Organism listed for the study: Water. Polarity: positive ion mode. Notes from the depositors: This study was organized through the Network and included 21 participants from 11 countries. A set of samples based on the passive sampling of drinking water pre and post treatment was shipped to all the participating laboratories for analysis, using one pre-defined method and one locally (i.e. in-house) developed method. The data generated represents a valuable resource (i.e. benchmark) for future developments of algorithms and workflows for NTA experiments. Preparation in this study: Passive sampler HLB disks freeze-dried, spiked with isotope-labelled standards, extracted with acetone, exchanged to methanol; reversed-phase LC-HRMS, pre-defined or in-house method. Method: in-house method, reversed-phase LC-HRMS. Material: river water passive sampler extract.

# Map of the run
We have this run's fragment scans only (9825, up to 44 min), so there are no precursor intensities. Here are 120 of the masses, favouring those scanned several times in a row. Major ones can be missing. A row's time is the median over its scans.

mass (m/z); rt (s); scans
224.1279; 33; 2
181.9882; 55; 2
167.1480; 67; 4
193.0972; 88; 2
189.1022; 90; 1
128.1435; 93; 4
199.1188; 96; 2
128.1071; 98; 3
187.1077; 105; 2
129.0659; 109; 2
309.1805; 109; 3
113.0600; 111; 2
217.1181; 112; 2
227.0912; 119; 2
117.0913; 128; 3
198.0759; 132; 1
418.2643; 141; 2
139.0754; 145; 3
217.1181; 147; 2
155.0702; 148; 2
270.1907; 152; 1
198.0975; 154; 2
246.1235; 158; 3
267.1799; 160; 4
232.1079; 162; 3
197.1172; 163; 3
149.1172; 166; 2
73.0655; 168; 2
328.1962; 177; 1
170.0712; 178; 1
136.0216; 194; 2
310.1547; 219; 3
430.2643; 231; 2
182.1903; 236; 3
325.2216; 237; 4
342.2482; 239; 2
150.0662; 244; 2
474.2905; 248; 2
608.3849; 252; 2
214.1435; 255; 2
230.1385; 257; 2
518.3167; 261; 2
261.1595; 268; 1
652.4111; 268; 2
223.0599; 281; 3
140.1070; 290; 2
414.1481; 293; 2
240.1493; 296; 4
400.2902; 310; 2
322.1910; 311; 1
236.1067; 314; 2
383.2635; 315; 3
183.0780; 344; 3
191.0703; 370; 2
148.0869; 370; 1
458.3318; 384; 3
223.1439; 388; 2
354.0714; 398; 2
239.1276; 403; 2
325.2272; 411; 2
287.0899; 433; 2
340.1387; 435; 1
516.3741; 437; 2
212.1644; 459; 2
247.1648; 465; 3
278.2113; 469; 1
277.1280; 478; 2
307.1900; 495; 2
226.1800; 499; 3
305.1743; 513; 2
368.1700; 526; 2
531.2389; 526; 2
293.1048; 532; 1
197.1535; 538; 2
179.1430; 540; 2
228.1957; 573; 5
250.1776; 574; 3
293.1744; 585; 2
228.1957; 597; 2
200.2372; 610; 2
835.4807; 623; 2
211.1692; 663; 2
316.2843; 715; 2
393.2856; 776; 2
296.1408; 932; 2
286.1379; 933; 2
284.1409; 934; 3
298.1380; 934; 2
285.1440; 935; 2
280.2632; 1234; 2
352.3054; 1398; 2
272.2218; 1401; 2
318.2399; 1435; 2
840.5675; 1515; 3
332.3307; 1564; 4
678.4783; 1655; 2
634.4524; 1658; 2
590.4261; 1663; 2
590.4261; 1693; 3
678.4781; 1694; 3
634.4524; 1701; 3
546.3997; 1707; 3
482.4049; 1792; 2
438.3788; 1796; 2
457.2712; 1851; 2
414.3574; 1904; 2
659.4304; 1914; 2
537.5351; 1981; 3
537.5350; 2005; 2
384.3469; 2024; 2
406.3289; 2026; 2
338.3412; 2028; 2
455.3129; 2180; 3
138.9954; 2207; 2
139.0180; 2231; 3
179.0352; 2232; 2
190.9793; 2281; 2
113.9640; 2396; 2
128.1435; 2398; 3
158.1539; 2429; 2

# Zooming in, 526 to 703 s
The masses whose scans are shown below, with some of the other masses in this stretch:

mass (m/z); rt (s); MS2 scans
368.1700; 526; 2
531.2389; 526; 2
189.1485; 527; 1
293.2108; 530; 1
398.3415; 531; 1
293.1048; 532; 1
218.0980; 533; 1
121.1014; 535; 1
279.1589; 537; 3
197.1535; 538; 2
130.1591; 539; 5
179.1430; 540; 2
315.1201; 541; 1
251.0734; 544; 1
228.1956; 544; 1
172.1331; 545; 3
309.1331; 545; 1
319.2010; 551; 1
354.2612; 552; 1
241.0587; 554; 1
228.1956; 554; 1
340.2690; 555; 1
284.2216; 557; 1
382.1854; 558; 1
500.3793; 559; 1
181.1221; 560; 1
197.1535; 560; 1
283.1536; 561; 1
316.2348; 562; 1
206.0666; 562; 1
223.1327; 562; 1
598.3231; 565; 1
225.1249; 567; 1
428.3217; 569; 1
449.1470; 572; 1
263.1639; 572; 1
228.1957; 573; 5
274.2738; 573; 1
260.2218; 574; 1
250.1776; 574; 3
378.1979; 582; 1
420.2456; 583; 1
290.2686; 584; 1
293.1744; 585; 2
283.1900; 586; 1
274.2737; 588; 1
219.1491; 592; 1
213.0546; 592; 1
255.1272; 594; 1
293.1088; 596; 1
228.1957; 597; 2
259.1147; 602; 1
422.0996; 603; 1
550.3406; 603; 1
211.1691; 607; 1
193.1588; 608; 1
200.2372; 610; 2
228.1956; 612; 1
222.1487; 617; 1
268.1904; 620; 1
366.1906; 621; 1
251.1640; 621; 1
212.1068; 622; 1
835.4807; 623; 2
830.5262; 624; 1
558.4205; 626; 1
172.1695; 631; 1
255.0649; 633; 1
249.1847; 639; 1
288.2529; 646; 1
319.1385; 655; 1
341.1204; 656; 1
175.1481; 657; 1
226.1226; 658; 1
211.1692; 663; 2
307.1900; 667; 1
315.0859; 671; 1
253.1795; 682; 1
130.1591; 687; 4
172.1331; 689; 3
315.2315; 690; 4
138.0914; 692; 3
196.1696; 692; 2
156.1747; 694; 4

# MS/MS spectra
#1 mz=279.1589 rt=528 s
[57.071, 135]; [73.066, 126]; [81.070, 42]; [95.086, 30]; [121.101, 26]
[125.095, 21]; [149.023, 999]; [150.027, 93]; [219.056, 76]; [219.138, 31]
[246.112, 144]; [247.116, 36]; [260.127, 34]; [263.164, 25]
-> Ion C16H23O4+, likely [M+H]+ of C16H22O4; structure open. Estimated probability 0.91. Class: Benzene and substituted derivatives.
Chance of each structure for C16H22O4 [M+H]+: 0.19 Dibutyl phthalate, CCCCOC(=O)c1ccccc1C(=O)OCCCC; 0.06 Diisobutyl phthalate, CC(C)COC(=O)c1ccccc1C(=O)OCC(C)C; 0.04 Octyl hydrogen phthalate, CCCCCCCCOC(=O)c1ccccc1C(=O)O; 0.71 something else
Annotated peaks: 57.071 C4H9+; 73.066 C4H9O+; 81.070 C6H9+; 149.023 C8H5O3+

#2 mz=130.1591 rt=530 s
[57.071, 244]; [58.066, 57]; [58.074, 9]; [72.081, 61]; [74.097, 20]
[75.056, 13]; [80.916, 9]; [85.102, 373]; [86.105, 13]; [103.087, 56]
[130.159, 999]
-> Ion formula C8H20N+; adduct and structure open. Estimated probability 0.97. Class: Organonitrogen compounds.
Annotated peaks: 57.071 C4H9+ loss of C4H11N; 58.066 C3H8N+ loss of C5H12; 72.081 C4H10N+ loss of C4H10; 74.097 C4H12N+ loss of C4H8; 85.102 C6H13+ loss of C2H7N; 130.159 C8H20N+ (precursor)

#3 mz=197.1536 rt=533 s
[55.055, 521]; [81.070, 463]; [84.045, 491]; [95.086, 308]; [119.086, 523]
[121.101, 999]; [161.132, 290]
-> Ion formula C12H21O2+; adduct and structure open. Estimated probability 1.00.
Annotated peaks: 55.055 C4H7+; 81.070 C6H9+; 95.086 C7H11+; 119.086 C9H11+; 121.101 C9H13+ loss of C3H8O2; 161.132 C12H17+ loss of 2 H2O

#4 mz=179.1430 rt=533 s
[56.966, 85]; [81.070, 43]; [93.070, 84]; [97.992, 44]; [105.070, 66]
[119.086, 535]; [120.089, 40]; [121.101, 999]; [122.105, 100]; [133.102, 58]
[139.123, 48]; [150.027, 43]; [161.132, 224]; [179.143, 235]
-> Ion formula C12H19O+; adduct and structure open. Estimated probability 1.00.
Annotated peaks: 81.070 C6H9+ loss of C6H10O; 93.070 C7H9+ loss of C5H10O; 105.070 C8H9+ loss of C4H10O; 119.086 C9H11+ loss of C3H8O; 121.101 C9H13+ loss of C3H6O; 133.102 C10H13+ loss of C2H6O; 161.132 C12H17+ loss of H2O; 179.143 C12H19O+ (precursor)

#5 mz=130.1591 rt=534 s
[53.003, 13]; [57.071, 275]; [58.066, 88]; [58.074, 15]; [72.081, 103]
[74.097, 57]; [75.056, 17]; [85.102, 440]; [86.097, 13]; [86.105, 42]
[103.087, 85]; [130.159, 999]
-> Ion formula C8H20N+; adduct and structure open. Estimated probability 0.97. Class: Organonitrogen compounds.
Annotated peaks: 57.071 C4H9+ loss of C4H11N; 58.066 C3H8N+ loss of C5H12; 72.081 C4H10N+ loss of C4H10; 74.097 C4H12N+ loss of C4H8; 85.102 C6H13+ loss of C2H7N; 130.159 C8H20N+ (precursor)

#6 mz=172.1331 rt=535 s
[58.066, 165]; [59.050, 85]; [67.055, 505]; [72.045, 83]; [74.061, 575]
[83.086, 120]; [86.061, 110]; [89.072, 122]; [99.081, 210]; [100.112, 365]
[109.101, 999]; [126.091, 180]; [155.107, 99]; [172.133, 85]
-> Ion formula C9H18NO2+; adduct and structure open. Estimated probability 1.00.
Annotated peaks: 59.050 C3H7O+; 67.055 C5H7+; 83.086 C6H11+ loss of C3H7NO2; 99.081 C6H11O+ loss of C3H7NO; 109.101 C8H13+ loss of CH5NO2; 155.107 C9H15O2+ loss of NH3; 172.133 C9H18NO2+ (precursor)

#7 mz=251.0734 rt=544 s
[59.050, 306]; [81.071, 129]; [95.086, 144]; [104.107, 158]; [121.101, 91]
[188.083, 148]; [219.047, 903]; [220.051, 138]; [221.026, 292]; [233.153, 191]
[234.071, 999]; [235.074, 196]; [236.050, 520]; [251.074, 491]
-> Ion C13H15O3S+, likely [M+H]+ of C13H14O3S; structure open. Estimated probability 0.95.
Chance of each structure for C13H14O3S [M+H]+: 0.34 Dichocetide B, COc1cc([S+](C)[O-])c(OC)c2ccccc12; 0.66 something else
Annotated peaks: 59.050 C3H7O+; 81.071 C6H9+; 95.086 C7H11+; 121.101 C9H13+; 188.083 C12H12O2+•; 219.047 C12H11O2S+ loss of CH4O; 221.026 C11H9O3S+ loss of C2H6; 234.071 C13H14O2S+•; 236.050 C12H12O3S+•; 251.074 C13H15O3S+ (precursor)

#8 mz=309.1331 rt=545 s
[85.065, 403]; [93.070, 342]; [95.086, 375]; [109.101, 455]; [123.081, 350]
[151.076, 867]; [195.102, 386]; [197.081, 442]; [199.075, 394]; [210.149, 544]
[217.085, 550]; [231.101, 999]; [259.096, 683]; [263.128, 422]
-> Ion C16H21O6+, likely [M+H]+ of C16H20O6; structure open. Estimated probability 0.78.
Chance of each structure for C16H20O6 [M+H]+: 0.10 COC1=C(OC)C(=O)C(CC=C(C)CCC(=O)O)=C(C)C1=O; 0.07 COC1=C(OC)C(=O)C(CCC2(C)CCC(=O)O2)=C(C)C1=O; 0.05 COCC12C(=O)C(OC)=CC(=O)C1CC=C(C)C2CC(=O)O; 0.78 something else
Annotated peaks: 85.065 C5H9O+; 93.070 C7H9+; 95.086 C7H11+; 109.101 C8H13+; 123.081 C8H11O+; 151.076 C9H11O2+; 195.102 C11H15O3+; 197.081 C10H13O4+; 199.075 C13H11O2+; 217.085 C13H13O3+ loss of C3H8O3; 231.101 C14H15O3+ loss of C2H6O3; 259.096 C15H15O4+; 263.128 C15H19O4+ loss of CH2O2

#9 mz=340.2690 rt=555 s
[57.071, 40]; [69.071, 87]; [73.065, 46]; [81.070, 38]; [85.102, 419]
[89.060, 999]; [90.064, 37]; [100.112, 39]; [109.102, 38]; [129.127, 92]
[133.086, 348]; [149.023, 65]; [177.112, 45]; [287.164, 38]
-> Ion C16H38NO6+, likely [M+NH4]+ of C16H34O6; structure open. Estimated probability 0.97. Class: Organooxygen compounds.
Annotated peaks: 69.071 C5H9+; 73.065 C4H9O+; 85.102 C6H13+; 89.060 C4H9O2+; 129.127 C8H17O+; 133.086 C6H13O3+; 177.112 C8H17O4+

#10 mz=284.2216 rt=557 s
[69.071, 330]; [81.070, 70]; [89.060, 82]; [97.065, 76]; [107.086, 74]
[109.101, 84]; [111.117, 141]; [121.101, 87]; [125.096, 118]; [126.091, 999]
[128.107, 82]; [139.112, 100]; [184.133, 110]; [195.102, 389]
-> Ion formula C16H30NO3+; adduct and structure open. Estimated probability 0.99.
Annotated peaks: 69.071 C5H9+; 81.070 C6H9+; 97.065 C6H9O+; 107.086 C8H11+; 109.101 C8H13+; 111.117 C8H15+; 121.101 C9H13+; 125.096 C8H13O+; 126.091 C7H12NO+; 128.107 C7H14NO+; 139.112 C9H15O+; 184.133 C10H18NO2+

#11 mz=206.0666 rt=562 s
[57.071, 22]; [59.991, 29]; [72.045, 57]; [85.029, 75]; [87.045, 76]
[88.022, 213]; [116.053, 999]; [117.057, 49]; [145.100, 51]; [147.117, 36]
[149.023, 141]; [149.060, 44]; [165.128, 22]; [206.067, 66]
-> Ion formula probably C8H16NOS2+. This spectrum alone may not be enough to confirm it. Estimated probability 0.83.
Chance of each structure for C8H15NOS2 [M+H]+: 0.12 oxiran-2-ylmethyl N,N-diethylcarbamodithioate, CCN(CC)C(=S)SCC1CO1; 0.06 2-oxopropyl N,N-diethylcarbamodithioate, CCN(CC)C(=S)SCC(C)=O; 0.82 something else
Annotated peaks: 72.045 C3H6NO+; 88.022 C3H6NS+; 116.053 C5H10NS+ loss of C3H6OS; 206.067 C8H16NOS2+ (precursor)

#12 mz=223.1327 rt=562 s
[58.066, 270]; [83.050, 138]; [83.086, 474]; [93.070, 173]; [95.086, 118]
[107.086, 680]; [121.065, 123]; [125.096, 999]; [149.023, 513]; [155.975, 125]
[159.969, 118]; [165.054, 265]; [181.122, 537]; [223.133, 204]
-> Ion formula C13H19O3+; adduct and structure open. Estimated probability 0.99.
Annotated peaks: 83.050 C5H7O+; 83.086 C6H11+; 93.070 C7H9+; 95.086 C7H11+; 107.086 C8H11+; 121.065 C8H9O+; 125.096 C8H13O+ loss of C5H6O2; 165.054 C9H9O3+ loss of C4H10; 181.122 C11H17O2+ loss of C2H2O; 223.133 C13H19O3+ (precursor)

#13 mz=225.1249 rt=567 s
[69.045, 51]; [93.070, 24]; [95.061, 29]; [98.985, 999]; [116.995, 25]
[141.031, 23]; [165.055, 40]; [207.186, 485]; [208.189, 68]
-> Ion C9H22O4P+, likely [M+H]+ of C9H21O4P; structure open. Estimated probability 0.97. Class: Organic phosphoric acids and derivatives.
Annotated peaks: 98.985 H4O4P+

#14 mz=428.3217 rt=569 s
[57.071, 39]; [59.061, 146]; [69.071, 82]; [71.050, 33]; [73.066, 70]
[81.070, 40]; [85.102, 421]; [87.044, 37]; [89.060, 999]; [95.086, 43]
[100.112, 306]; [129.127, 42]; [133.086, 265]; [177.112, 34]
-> Ion formula C20H46NO8+; adduct and structure open. Estimated probability 0.99. Class: Organooxygen compounds.
Annotated peaks: 69.071 C5H9+; 73.066 C4H9O+; 85.102 C6H13+; 89.060 C4H9O2+; 95.086 C7H11+; 129.127 C8H17O+; 133.086 C6H13O3+

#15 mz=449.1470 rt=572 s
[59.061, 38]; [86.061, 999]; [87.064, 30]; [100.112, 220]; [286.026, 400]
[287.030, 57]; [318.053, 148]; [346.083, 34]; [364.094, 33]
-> Ion C22H26ClN2O6+, likely [M+H]+ of C22H25ClN2O6; structure open. Estimated probability 0.95.
Chance of each structure for C22H25ClN2O6 [M+H]+: 0.20 CCOC(=O)c1c(COCCNC(C)=O)nc(C)c(C(=O)OC)c1-c1ccccc1Cl (in silico); 0.80 something else
Annotated peaks: 86.061 C4H8NO+; 100.112 C6H14N+; 286.026 C15H9ClNO3+; 318.053 C16H13ClNO4+

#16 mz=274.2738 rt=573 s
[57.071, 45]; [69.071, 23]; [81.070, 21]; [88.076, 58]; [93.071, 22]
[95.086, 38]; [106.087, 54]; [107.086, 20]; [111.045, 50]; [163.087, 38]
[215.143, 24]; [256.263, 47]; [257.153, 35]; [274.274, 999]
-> Ion formula C16H36NO2+; adduct and structure open. Estimated probability 0.97.
Chance of each structure for C16H32O2 [M+NH4]+: 0.25 Palmitic acid, CCCCCCCCCCCCCCCC(=O)O; 0.18 Methyl pentadecanoate, CCCCCCCCCCCCCCC(=O)OC; 0.57 something else
Annotated peaks: 57.071 C4H9+; 69.071 C5H9+; 81.070 C6H9+; 88.076 C4H10NO+; 93.071 C7H9+; 95.086 C7H11+; 106.087 C4H12NO2+; 107.086 C8H11+; 256.263 C16H34NO+ loss of H2O; 274.274 C16H36NO2+ (precursor)

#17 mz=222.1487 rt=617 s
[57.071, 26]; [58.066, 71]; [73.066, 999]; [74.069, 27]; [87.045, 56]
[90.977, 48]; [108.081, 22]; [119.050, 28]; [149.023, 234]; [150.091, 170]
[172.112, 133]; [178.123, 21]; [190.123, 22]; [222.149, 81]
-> Ion formula C13H20NO2+; adduct and structure open. Estimated probability 0.95.
Annotated peaks: 58.066 C3H8N+; 73.066 C4H9O+; 87.045 C4H7O2+; 150.091 C9H12NO+ loss of C4H8O; 172.112 C12H14N+; 222.149 C13H20NO2+ (precursor)

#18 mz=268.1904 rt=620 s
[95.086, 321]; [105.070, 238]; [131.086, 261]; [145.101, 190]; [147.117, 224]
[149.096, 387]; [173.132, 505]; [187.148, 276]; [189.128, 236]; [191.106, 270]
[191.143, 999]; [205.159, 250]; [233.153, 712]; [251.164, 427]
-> Ion C15H26NO3+, likely [M+NH4]+ of C15H22O3; structure open. Estimated probability 0.98.
Annotated peaks: 95.086 C7H11+; 105.070 C8H9+; 131.086 C10H11+; 145.101 C11H13+; 147.117 C11H15+; 149.096 C10H13O+; 173.132 C13H17+; 187.148 C14H19+; 189.128 C13H17O+; 191.106 C12H15O2+; 191.143 C13H19O+ loss of C2H7NO2; 205.159 C14H21O+ loss of CH5NO2; 233.153 C15H21O2+ loss of H2O + NH3; 251.164 C15H23O3+ loss of NH3

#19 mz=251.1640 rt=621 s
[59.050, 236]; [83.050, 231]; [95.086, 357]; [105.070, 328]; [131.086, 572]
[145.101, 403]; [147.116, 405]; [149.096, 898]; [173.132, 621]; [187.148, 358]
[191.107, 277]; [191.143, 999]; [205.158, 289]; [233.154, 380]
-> Appears at about the same time as scan 18, and together they fit one molecule, C15H22O3, as [M+NH4]+ there and [M+H]+ here. So this ion is probably C15H23O3+.
Annotated peaks: 59.050 C3H7O+; 83.050 C5H7O+; 95.086 C7H11+; 105.070 C8H9+; 131.086 C10H11+; 145.101 C11H13+; 147.116 C11H15+; 149.096 C10H13O+; 173.132 C13H17+ loss of C2H6O3; 187.148 C14H19+ loss of CH2O2 + H2O; 191.107 C12H15O2+ loss of C3H8O; 191.143 C13H19O+ loss of C2H4O2; 205.158 C14H21O+ loss of CH2O2; 233.154 C15H21O2+ loss of H2O

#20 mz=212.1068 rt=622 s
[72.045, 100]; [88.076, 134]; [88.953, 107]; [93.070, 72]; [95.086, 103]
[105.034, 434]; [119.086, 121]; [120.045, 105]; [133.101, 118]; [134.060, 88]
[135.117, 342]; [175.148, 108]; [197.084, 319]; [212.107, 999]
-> Ion C14H14NO+, likely [M+H]+ of C14H13NO; structure open. Estimated probability 0.95.
Annotated peaks: 72.045 C3H6NO+; 93.070 C7H9+; 105.034 C7H5O+; 119.086 C9H11+ loss of C5H3NO; 120.045 C7H6NO+ loss of C7H8; 134.060 C8H8NO+ loss of C6H6; 197.084 C13H11NO+•; 212.107 C14H14NO+ (precursor)

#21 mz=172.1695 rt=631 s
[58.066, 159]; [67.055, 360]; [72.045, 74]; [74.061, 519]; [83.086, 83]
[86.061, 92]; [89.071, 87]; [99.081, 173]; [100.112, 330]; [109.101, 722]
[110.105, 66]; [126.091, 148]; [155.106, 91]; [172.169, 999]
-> Ion C10H22NO+, likely [M+H]+ of C10H21NO; structure open. Estimated probability 0.94.
Annotated peaks: 58.066 C3H8N+; 67.055 C5H7+; 72.045 C3H6NO+; 74.061 C3H8NO+ loss of C7H14; 83.086 C6H11+ loss of C4H11NO; 86.061 C4H8NO+ loss of C6H14; 99.081 C6H11O+ loss of C4H11N; 100.112 C6H14N+ loss of C4H8O; 109.101 C8H13+; 172.169 C10H22NO+ (precursor)

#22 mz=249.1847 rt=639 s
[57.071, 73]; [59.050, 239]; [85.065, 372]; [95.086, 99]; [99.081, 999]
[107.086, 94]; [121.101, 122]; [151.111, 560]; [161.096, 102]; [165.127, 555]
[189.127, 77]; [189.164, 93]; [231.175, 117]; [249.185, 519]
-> Ion formula C16H25O2+; adduct and structure open. Estimated probability 1.00.
Annotated peaks: 57.071 C4H9+; 59.050 C3H7O+; 85.065 C5H9O+; 95.086 C7H11+; 99.081 C6H11O+; 107.086 C8H11+; 121.101 C9H13+; 151.111 C10H15O+ loss of C6H10O; 161.096 C11H13O+ loss of C5H12O; 165.127 C11H17O+ loss of C5H8O; 189.127 C13H17O+ loss of C3H8O; 189.164 C14H21+ loss of C2H4O2; 231.175 C16H23O+ loss of H2O; 249.185 C16H25O2+ (precursor)

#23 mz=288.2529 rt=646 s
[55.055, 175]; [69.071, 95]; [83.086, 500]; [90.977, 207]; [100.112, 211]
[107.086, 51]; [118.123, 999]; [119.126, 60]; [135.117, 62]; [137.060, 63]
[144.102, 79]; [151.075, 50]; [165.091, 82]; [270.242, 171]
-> Ion C16H34NO3+, likely [M+H]+ of C16H33NO3; structure open. Estimated probability 0.94.
Annotated peaks: 55.055 C4H7+; 69.071 C5H9+; 83.086 C6H11+; 100.112 C6H14N+; 107.086 C8H11+; 118.123 C6H16NO+; 135.117 C10H15+; 144.102 C7H14NO2+; 270.242 C16H32NO2+ loss of H2O

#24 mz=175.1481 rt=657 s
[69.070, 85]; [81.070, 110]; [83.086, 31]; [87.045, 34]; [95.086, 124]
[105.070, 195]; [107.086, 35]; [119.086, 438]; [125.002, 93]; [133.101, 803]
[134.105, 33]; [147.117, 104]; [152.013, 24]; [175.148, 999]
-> Ion formula C13H19+; adduct and structure open. Estimated probability 1.00.
Chance of each structure for C13H20O [M+H-H2O]+: 0.12 2,5,5-trimethyl-1,3,6,7-tetrahydronaphthalen-2-ol, CC1(O)CC=C2C(=CCCC2(C)C)C1; 0.03 CC1=CC2=CC(O)CC(C)(C)C2CC1 (in silico); 0.85 something else
Annotated peaks: 69.070 C5H9+; 81.070 C6H9+ loss of C7H10; 95.086 C7H11+ loss of C6H8; 105.070 C8H9+ loss of C5H10; 107.086 C8H11+ loss of C5H8; 119.086 C9H11+ loss of C4H8; 133.101 C10H13+ loss of C3H6; 147.117 C11H15+ loss of C2H4; 175.148 C13H19+ (precursor)

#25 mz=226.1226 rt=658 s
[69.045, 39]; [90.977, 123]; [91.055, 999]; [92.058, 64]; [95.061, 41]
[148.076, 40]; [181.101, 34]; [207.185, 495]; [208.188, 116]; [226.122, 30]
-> Ion formula C15H16NO+; adduct and structure open. Estimated probability 0.95. Class: Benzene and substituted derivatives.
Annotated peaks: 91.055 C7H7+; 148.076 C9H10NO+ loss of C6H6; 226.122 C15H16NO+ (precursor)

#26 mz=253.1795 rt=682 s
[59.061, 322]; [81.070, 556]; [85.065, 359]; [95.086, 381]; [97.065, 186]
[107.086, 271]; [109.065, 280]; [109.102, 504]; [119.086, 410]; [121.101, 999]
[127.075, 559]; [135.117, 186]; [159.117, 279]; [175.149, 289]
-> Ion C15H25O3+, likely [M+H]+ of C15H24O3; structure open. Estimated probability 0.91.
Chance of each structure for C15H24O3 [M+H]+: 0.15 tricinonoic acid, C=C(C=CC(CCC(C)=O)C(C)C)CCC(=O)O; 0.08 7-methylidene-10-oxo-4-propan-2-ylundec-5-enoic acid, C=C(C=CC(CCC(=O)O)C(C)C)CCC(C)=O; 0.77 something else
Annotated peaks: 81.070 C6H9+; 85.065 C5H9O+; 95.086 C7H11+; 97.065 C6H9O+; 107.086 C8H11+; 109.065 C7H9O+; 109.102 C8H13+; 119.086 C9H11+; 121.101 C9H13+; 127.075 C7H11O2+; 135.117 C10H15+; 159.117 C12H15+; 175.149 C13H19+ loss of C2H6O3

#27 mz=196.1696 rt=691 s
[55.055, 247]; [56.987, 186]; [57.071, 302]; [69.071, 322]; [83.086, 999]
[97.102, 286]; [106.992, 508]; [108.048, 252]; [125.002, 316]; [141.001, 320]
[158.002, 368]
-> Ion formula C12H22NO+; adduct and structure open. Estimated probability 0.99.
Annotated peaks: 55.055 C4H7+; 57.071 C4H9+; 69.071 C5H9+; 83.086 C6H11+; 97.102 C7H13+ loss of C5H9NO

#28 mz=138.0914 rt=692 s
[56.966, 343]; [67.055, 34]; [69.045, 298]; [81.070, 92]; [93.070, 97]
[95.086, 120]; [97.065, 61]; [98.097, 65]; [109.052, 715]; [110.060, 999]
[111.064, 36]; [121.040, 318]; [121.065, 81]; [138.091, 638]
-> Ion C8H12NO+, likely [M+H]+ of C8H11NO; structure open. Estimated probability 0.95.
Chance of each structure for C8H11NO [M+H]+: 0.15 4-(ethylamino)phenol, CCNc1ccc(O)cc1; 0.85 something else
Annotated peaks: 81.070 C6H9+ loss of C2H3NO; 93.070 C7H9+ loss of CH3NO; 95.086 C7H11+ loss of HNCO; 97.065 C6H9O+ loss of C2H3N; 109.052 C6H7NO+•; 110.060 C6H8NO+ loss of C2H4; 121.065 C8H9O+ loss of NH3; 138.091 C8H12NO+ (precursor)

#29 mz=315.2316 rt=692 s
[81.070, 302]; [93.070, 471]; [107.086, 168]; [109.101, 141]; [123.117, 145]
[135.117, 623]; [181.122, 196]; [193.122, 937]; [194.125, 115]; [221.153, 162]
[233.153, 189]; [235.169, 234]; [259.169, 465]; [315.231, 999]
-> Ion C21H31O2+, likely [M+H]+ of C21H30O2; structure open. Estimated probability 0.95.
Chance of each structure for C21H30O2 [M+H]+: 0.21 delta9-Tetrahydrocannabinol, CCCCCc1cc(O)c2c(c1)OC(C)(C)C1CCC(C)=CC21; 0.19 Cannabidiol, C=C(C)C1CCC(C)=CC1c1c(O)cc(CCCCC)cc1O; 0.04 Isotetrahydrocannabinol, C=C(C)C1CCC2(C)CC1c1c(O)cc(CCCCC)cc1O2; 0.04 C=C(C)C1CCC=C(C)C1c1c(O)cc(CCCCC)cc1O; 0.04 CC=CC1CCC(C)=CC1c1c(O)cc(CCCCC)cc1O; 0.48 something else
Annotated peaks: 81.070 C6H9+; 93.070 C7H9+; 107.086 C8H11+; 109.101 C8H13+; 123.117 C9H15+; 135.117 C10H15+; 181.122 C11H17O2+; 193.122 C12H17O2+; 221.153 C14H21O2+ loss of C7H10; 233.153 C15H21O2+ loss of C6H10; 235.169 C15H23O2+ loss of C6H8; 259.169 C17H23O2+ loss of C4H8; 315.231 C21H31O2+ (precursor)

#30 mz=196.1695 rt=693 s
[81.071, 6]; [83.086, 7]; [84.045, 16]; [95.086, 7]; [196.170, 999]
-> Ion C12H22NO+, likely [M+H]+ of C12H21NO; structure open. Estimated probability 0.91.
Chance of each structure for C12H21NO [M+H]+: 0.07 Cornifronin A, CCCCC(C)C=C(C)C=CC(N)=O; 0.04 2-ethenyl-6-hexyl-5,6-dihydro-4H-1,3-oxazine, C=CC1=NCCC(CCCCCC)O1; 0.89 something else
Annotated peaks: 81.071 C6H9+; 83.086 C6H11+; 84.045 C4H6NO+; 95.086 C7H11+; 196.170 C12H22NO+ (precursor)

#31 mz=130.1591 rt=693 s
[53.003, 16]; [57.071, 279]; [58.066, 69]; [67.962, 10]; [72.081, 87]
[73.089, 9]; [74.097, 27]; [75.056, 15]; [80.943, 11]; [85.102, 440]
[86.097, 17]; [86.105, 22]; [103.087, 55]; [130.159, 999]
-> Ion formula C8H20N+; adduct and structure open. Estimated probability 0.97. Class: Organonitrogen compounds.
Annotated peaks: 57.071 C4H9+ loss of C4H11N; 58.066 C3H8N+ loss of C5H12; 72.081 C4H10N+ loss of C4H10; 74.097 C4H12N+ loss of C4H8; 85.102 C6H13+ loss of C2H7N; 130.159 C8H20N+ (precursor)

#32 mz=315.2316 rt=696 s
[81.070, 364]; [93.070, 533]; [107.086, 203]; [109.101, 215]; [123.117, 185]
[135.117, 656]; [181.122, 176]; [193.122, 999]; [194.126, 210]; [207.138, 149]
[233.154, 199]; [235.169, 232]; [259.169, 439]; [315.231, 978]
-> Ion C21H31O2+, likely [M+H]+ of C21H30O2; structure open. Estimated probability 0.95.
Chance of each structure for C21H30O2 [M+H]+: 0.21 delta9-Tetrahydrocannabinol, CCCCCc1cc(O)c2c(c1)OC(C)(C)C1CCC(C)=CC21; 0.19 Cannabidiol, C=C(C)C1CCC(C)=CC1c1c(O)cc(CCCCC)cc1O; 0.04 Isotetrahydrocannabinol, C=C(C)C1CCC2(C)CC1c1c(O)cc(CCCCC)cc1O2; 0.04 C=C(C)C1CCC=C(C)C1c1c(O)cc(CCCCC)cc1O; 0.04 CC=CC1CCC(C)=CC1c1c(O)cc(CCCCC)cc1O; 0.48 something else
Annotated peaks: 81.070 C6H9+; 93.070 C7H9+; 107.086 C8H11+; 109.101 C8H13+; 123.117 C9H15+; 135.117 C10H15+; 181.122 C11H17O2+; 193.122 C12H17O2+; 207.138 C13H19O2+; 233.154 C15H21O2+ loss of C6H10; 235.169 C15H23O2+ loss of C6H8; 259.169 C17H23O2+ loss of C4H8; 315.231 C21H31O2+ (precursor)

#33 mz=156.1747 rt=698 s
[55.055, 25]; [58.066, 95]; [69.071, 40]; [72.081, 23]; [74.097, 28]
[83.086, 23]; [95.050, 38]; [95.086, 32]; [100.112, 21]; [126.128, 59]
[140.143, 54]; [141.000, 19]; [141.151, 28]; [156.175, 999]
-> Ion formula C10H22N+; adduct and structure open. Estimated probability 1.00.
Chance of each structure for C10H22N [M]+: 0.10 1,1,4,4-tetramethylazepan-1-ium, CC1(C)CCC[N+](C)(C)CC1; 0.04 1,1,2,2,3,3-hexamethylpyrrolidin-1-ium, CC1(C)CC[N+](C)(C)C1(C)C; 0.86 something else
Annotated peaks: 55.055 C4H7+; 58.066 C3H8N+ loss of C7H14; 69.071 C5H9+ loss of C5H13N; 72.081 C4H10N+ loss of C6H12; 74.097 C4H12N+ loss of C6H10; 83.086 C6H11+ loss of C4H11N; 100.112 C6H14N+ loss of C4H8; 126.128 C8H16N+ loss of C2H6; 140.143 C9H18N+ loss of CH4; 156.175 C10H22N+ (precursor)

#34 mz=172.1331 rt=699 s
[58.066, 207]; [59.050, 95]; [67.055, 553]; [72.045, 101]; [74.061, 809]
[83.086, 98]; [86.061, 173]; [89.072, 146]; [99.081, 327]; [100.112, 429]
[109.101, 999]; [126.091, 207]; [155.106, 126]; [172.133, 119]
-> Ion formula C9H18NO2+; adduct and structure open. Estimated probability 1.00.
Annotated peaks: 59.050 C3H7O+; 67.055 C5H7+; 83.086 C6H11+ loss of C3H7NO2; 99.081 C6H11O+ loss of C3H7NO; 109.101 C8H13+ loss of CH5NO2; 155.106 C9H15O2+ loss of NH3; 172.133 C9H18NO2+ (precursor)

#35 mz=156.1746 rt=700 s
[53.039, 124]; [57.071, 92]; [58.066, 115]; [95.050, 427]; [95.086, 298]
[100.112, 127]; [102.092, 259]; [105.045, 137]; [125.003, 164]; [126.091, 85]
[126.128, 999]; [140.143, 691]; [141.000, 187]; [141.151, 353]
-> Ion formula C10H22N+; adduct and structure open. Estimated probability 0.98.
Annotated peaks: 53.039 C4H5+; 57.071 C4H9+ loss of C6H13N; 58.066 C3H8N+ loss of C7H14; 100.112 C6H14N+ loss of C4H8; 126.128 C8H16N+ loss of C2H6; 140.143 C9H18N+ loss of CH4

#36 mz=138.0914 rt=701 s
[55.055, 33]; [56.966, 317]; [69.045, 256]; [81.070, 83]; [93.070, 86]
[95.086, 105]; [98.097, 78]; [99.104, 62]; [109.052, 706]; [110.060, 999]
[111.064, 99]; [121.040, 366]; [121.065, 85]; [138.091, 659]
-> Ion C8H12NO+, likely [M+H]+ of C8H11NO; structure open. Estimated probability 0.95.
Chance of each structure for C8H11NO [M+H]+: 0.15 4-(ethylamino)phenol, CCNc1ccc(O)cc1; 0.85 something else
Annotated peaks: 81.070 C6H9+ loss of C2H3NO; 93.070 C7H9+ loss of CH3NO; 95.086 C7H11+ loss of HNCO; 109.052 C6H7NO+•; 110.060 C6H8NO+ loss of C2H4; 121.065 C8H9O+ loss of NH3; 138.091 C8H12NO+ (precursor)

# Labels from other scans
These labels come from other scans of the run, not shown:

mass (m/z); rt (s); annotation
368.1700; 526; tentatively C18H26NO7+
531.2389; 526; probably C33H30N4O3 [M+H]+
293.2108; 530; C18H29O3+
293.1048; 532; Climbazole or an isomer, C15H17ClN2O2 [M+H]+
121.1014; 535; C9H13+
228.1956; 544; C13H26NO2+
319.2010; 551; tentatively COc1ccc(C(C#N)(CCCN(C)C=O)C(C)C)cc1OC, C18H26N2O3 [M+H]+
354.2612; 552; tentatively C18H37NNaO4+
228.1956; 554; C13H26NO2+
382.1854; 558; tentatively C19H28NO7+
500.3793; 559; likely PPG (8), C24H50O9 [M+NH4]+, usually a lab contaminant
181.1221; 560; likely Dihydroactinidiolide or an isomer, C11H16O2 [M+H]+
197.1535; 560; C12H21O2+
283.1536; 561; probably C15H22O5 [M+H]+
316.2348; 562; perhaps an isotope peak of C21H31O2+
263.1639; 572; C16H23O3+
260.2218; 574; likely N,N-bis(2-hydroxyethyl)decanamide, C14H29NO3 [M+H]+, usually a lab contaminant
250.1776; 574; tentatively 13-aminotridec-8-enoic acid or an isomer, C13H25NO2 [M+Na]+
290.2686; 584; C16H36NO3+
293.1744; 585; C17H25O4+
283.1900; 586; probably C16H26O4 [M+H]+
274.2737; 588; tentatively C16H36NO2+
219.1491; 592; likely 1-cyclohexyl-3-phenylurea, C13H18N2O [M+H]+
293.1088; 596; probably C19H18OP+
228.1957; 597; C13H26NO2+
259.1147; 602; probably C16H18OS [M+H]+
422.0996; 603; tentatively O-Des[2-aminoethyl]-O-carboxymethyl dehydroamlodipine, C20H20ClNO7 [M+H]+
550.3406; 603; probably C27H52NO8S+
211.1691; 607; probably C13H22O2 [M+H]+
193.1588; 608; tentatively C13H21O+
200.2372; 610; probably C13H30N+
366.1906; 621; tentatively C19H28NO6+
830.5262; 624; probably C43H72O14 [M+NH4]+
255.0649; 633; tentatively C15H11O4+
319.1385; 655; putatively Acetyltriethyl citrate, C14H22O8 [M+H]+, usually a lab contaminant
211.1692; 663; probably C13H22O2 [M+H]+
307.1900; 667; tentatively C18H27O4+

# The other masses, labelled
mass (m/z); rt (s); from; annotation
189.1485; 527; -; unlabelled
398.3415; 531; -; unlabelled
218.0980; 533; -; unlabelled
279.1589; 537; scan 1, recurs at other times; probably C16H22O4 [M+H]+ (perhaps background, or a peak's tail)
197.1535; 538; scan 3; C12H21O2+
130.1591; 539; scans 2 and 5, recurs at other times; C8H20N+ (perhaps background, or a peak's tail)
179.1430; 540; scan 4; C12H19O+
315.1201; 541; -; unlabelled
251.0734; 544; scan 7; probably C13H14O3S [M+H]+
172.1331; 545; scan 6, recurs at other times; C9H18NO2+ (perhaps background, or a peak's tail)
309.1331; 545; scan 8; probably C16H20O6 [M+H]+
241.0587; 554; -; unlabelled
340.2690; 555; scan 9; probably C16H34O6 [M+NH4]+
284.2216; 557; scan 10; C16H30NO3+
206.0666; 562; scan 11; tentatively C8H16NOS2+
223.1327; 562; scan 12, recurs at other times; C13H19O3+ (perhaps background, or a peak's tail)
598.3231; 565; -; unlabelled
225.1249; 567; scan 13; probably C9H21O4P [M+H]+
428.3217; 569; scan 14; C20H46NO8+
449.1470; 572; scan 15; probably C22H25ClN2O6 [M+H]+
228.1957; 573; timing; probably [M+H]+ of the molecule that gives 250.1776 (tentatively 13-aminotridec-8-enoic acid or an isomer)
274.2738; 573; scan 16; C16H36NO2+
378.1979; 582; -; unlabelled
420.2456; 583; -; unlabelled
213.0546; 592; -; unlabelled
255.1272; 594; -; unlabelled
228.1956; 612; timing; probably [M+NH4]+ of the molecule that gives 211.1691 (C13H22O2)
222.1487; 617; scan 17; C13H20NO2+
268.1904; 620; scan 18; probably C15H22O3 [M+NH4]+
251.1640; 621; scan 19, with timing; probably [M+H]+ of the molecule that gives 268.1904 (C15H22O3)
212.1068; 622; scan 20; probably C14H13NO [M+H]+
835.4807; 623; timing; probably [M+Na]+ of the molecule that gives 830.5262 (C43H72O14)
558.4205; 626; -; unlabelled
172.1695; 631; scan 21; probably C10H21NO [M+H]+
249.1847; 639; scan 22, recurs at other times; C16H25O2+ (perhaps background, or a peak's tail)
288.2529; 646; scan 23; probably C16H33NO3 [M+H]+
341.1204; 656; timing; probably [M+Na]+ of the molecule that gives 319.1385 (putatively Acetyltriethyl citrate), usually a lab contaminant
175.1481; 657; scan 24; C13H19+
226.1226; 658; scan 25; C15H16NO+
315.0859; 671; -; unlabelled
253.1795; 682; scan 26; probably C15H24O3 [M+H]+
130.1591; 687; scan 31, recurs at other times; C8H20N+ (perhaps background, or a peak's tail)
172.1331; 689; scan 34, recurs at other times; C9H18NO2+ (perhaps background, or a peak's tail)
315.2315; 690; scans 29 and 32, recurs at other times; probably C21H30O2 [M+H]+ (perhaps background, or a peak's tail)
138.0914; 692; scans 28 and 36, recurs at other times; probably C8H11NO [M+H]+ (perhaps background, or a peak's tail)
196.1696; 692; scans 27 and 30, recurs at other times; probably C12H21NO [M+H]+ (perhaps background, or a peak's tail)
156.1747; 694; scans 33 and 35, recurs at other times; C10H22N+ (perhaps background, or a peak's tail)

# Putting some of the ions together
- At 574 s, 2 masses probably come from one molecule, tentatively 13-aminotridec-8-enoic acid or an isomer (C13H25NO2): 250.1776 [M+Na]+ and 228.1957 [M+H]+.
- At 607 s, 2 masses probably come from one molecule, C13H22O2: 211.1691 [M+H]+ and 228.1956 [M+NH4]+.
- At 620 s, 2 masses probably come from one molecule, C15H22O3: 268.1904 [M+NH4]+ and 251.1640 [M+H]+.
- At 624 s, 2 masses probably come from one molecule, C43H72O14: 830.5262 [M+NH4]+ and 835.4807 [M+Na]+.
- At 655 s, 2 masses probably come from one molecule, putatively Acetyltriethyl citrate (C14H22O8), usually a lab contaminant: 319.1385 [M+H]+ and 341.1204 [M+Na]+.